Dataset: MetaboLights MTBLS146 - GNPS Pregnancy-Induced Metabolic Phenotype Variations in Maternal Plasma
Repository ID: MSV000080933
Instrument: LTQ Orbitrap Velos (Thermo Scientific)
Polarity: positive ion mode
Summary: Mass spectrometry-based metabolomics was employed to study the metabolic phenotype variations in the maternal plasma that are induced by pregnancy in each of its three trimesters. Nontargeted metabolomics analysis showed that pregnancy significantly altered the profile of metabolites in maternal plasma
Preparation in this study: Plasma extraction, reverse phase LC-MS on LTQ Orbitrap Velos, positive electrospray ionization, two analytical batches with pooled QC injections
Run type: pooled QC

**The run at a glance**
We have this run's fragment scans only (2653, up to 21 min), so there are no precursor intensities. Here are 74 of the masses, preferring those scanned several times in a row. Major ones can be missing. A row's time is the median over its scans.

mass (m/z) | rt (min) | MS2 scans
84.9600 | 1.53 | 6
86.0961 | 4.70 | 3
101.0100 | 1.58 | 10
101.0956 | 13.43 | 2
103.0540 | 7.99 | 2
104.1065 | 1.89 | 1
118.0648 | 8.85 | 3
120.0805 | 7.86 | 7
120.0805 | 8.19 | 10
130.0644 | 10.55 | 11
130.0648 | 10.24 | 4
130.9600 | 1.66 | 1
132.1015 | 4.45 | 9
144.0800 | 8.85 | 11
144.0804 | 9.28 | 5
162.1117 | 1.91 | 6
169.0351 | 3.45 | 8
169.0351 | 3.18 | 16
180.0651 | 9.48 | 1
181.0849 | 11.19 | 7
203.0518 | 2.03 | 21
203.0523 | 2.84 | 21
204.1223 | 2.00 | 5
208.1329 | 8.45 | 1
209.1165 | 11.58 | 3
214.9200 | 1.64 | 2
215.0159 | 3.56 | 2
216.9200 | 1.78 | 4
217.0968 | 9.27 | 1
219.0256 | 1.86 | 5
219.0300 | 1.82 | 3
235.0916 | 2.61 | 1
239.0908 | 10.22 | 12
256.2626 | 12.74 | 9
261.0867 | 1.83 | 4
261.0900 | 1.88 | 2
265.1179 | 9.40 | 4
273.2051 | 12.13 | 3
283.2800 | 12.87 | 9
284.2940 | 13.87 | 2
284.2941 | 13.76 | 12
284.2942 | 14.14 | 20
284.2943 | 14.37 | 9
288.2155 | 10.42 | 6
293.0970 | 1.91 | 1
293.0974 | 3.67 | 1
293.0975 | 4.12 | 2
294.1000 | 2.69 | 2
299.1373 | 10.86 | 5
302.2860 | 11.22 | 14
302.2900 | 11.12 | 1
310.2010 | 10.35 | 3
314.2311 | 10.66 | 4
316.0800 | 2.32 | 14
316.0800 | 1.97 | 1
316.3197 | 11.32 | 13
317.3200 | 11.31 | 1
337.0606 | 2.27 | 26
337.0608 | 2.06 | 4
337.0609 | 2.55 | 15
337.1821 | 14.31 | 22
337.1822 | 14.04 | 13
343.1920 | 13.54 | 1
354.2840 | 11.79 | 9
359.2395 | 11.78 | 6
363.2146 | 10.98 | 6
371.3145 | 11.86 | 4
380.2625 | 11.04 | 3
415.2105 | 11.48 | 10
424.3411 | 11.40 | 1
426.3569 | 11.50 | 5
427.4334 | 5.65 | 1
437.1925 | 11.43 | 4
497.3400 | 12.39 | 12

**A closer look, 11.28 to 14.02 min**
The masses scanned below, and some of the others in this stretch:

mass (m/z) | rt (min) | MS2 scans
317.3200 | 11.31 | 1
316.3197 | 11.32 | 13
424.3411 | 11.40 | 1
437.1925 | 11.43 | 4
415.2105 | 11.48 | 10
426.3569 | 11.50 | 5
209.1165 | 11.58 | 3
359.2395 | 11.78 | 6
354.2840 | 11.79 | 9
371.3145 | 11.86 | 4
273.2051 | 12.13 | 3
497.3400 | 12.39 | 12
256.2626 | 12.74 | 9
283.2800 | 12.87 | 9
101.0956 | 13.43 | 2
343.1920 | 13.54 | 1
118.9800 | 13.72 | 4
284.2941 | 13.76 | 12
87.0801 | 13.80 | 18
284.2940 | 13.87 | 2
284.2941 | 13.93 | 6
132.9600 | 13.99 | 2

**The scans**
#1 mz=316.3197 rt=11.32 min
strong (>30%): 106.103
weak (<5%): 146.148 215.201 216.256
Best ion formula, uncertain: C19H42NO2+. A better scan would help confirm this. Some main peaks are unassigned, so the spectrum may be mixed.

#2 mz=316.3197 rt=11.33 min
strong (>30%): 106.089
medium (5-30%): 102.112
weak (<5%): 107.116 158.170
Best ion formula, uncertain: C19H42NO2+.

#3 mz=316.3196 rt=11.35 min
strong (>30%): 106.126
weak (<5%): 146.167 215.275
Best ion formula, uncertain: C19H42NO2+. A better scan would help confirm this. Some main peaks are unassigned, so the spectrum may be mixed.

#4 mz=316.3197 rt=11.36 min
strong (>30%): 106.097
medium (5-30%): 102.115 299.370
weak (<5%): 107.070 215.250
Best ion formula, uncertain: C19H42NO2+. A better scan would help confirm this. Some main peaks are unassigned, so the spectrum may be mixed.

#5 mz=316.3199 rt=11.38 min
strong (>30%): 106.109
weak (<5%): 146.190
Best ion formula, uncertain: C19H42NO2+. A better scan would help confirm this. Some main peaks are unassigned, so the spectrum may be mixed.

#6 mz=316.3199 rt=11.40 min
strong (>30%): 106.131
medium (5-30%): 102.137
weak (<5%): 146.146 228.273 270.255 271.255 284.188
Best ion formula, uncertain: C19H42NO2+. A better scan would help confirm this. Some main peaks are unassigned, so the spectrum may be mixed.

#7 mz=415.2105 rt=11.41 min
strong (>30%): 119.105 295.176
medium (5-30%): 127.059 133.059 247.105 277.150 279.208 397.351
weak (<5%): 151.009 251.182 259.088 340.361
Best ion formula, uncertain: C22H32NaO6+. A better scan would help confirm this.
Annotated peaks: m/z 119.105 C6H15O2+

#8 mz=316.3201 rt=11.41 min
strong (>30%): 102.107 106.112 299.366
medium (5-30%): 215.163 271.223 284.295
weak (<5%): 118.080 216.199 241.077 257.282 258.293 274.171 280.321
Best ion formula, uncertain: C19H42NO2+. A better scan would help confirm this. Some main peaks are unassigned, so the spectrum may be mixed.

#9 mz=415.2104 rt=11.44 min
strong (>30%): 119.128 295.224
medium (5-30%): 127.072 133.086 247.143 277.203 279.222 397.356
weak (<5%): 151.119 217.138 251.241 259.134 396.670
Best ion formula, uncertain: C22H32NaO6+. A better scan would help confirm this. Some main peaks are unassigned, so the spectrum may be mixed.

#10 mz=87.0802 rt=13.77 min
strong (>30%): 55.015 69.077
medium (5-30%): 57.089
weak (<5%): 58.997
Best ion formula, uncertain: C5H11O+. A better scan would help confirm this. Some main peaks are unassigned, so the spectrum may be mixed.

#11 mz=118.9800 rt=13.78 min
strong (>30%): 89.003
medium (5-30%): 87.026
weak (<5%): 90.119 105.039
Reads as inorganic or metal-containing ion. A better scan would help confirm this.

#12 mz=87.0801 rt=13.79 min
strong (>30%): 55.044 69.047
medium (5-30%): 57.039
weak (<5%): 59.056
Best ion formula, uncertain: C5H11O+. A better scan would help confirm this. Some main peaks are unassigned, so the spectrum may be mixed.

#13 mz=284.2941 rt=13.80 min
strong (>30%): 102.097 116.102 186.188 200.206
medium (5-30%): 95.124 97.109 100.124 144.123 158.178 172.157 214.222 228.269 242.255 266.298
Best ion formula, uncertain: C18H38NO+. Some main peaks are unassigned, so the spectrum may be mixed.

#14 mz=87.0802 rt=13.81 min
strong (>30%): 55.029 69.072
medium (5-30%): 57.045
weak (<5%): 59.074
The ion is C5H11O+. A better scan would help confirm this. Some main peaks are unassigned, so the spectrum may be mixed.

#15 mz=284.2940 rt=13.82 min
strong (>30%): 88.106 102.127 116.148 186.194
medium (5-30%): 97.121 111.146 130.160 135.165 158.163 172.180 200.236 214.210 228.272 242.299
Best ion formula, uncertain: C18H38NO+. Some main peaks are unassigned, so the spectrum may be mixed.

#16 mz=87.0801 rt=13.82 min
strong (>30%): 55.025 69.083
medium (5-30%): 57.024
Best ion formula, uncertain: C5H11O+. A better scan would help confirm this. Some main peaks are unassigned, so the spectrum may be mixed.

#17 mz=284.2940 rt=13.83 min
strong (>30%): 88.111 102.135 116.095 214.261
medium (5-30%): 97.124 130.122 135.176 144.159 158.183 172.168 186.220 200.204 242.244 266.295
Best ion formula, uncertain: C18H38NO+. Some main peaks are unassigned, so the spectrum may be mixed.

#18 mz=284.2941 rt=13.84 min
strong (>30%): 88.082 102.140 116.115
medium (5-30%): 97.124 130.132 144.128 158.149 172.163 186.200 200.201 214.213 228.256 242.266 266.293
Best ion formula, uncertain: C18H38NO+. Some main peaks are unassigned, so the spectrum may be mixed.

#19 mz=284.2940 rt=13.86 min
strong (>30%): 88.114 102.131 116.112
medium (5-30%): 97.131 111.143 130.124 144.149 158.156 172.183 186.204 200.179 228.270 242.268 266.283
Best ion formula, uncertain: C18H38NO+. Some main peaks are unassigned, so the spectrum may be mixed.

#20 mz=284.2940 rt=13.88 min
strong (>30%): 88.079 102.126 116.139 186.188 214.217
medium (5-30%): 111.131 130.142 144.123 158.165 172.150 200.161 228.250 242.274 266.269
Best ion formula, uncertain: C18H38NO+. A better scan would help confirm this. Some main peaks are unassigned, so the spectrum may be mixed.

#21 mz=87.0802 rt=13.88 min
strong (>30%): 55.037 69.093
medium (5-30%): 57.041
Best ion formula, uncertain: C5H11O+. A better scan would help confirm this. Some main peaks are unassigned, so the spectrum may be mixed.

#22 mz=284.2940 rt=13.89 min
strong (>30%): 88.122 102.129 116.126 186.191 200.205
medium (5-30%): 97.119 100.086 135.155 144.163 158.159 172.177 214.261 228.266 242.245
Best ion formula, uncertain: C18H38NO+. A better scan would help confirm this. Some main peaks are unassigned, so the spectrum may be mixed.

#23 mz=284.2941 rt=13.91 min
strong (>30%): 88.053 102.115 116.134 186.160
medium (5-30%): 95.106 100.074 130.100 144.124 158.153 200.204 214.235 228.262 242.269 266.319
Best ion formula, uncertain: C18H38NO+. Some main peaks are unassigned, so the spectrum may be mixed.

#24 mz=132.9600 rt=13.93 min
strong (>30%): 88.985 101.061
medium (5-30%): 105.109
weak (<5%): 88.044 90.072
Reads as inorganic or metal-containing ion. A better scan would help confirm this.

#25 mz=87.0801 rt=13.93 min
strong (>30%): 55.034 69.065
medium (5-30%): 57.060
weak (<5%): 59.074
The ion is C5H11O+. A better scan would help confirm this. Some main peaks are unassigned, so the spectrum may be mixed.

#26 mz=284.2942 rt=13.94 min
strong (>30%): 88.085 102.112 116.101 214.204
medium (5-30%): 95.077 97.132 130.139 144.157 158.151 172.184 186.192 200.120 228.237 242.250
Best ion formula, uncertain: C18H38NO+. A better scan would help confirm this. Some main peaks are unassigned, so the spectrum may be mixed.

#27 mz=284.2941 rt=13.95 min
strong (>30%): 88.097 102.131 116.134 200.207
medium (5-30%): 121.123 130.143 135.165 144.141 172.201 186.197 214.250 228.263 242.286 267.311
Best ion formula, uncertain: C18H38NO+. A better scan would help confirm this. Some main peaks are unassigned, so the spectrum may be mixed.

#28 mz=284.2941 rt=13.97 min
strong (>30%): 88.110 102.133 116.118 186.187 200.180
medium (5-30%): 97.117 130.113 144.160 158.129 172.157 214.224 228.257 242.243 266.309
Best ion formula, uncertain: C18H38NO+. Some main peaks are unassigned, so the spectrum may be mixed.

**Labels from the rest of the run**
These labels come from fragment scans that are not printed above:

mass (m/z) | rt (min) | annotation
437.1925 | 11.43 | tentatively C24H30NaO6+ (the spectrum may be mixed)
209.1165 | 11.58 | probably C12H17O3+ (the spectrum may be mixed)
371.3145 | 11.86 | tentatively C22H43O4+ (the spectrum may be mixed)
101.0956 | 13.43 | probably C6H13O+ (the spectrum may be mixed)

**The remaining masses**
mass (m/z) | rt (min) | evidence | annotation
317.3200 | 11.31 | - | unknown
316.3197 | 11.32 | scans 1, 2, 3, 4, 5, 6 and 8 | tentatively C19H42NO2+ (the spectrum may be mixed)
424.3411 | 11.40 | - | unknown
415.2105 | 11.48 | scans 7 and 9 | tentatively C22H32NaO6+
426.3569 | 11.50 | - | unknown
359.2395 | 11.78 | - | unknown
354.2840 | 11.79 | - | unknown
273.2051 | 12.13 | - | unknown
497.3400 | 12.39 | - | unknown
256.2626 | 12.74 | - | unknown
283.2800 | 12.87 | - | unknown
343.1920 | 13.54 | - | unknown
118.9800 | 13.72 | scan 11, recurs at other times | probably an inorganic or metal-containing ion (perhaps background, or a peak's tail)
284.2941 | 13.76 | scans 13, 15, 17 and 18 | tentatively C18H38NO+ (the spectrum may be mixed)
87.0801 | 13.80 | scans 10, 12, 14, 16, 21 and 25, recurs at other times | tentatively C5H11O+ (the spectrum may be mixed) (perhaps background, or a peak's tail)
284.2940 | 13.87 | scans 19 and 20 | tentatively C18H38NO+ (the spectrum may be mixed)
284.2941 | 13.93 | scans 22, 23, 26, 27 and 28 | tentatively C18H38NO+ (the spectrum may be mixed)
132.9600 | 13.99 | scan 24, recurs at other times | probably an inorganic or metal-containing ion (perhaps background, or a peak's tail)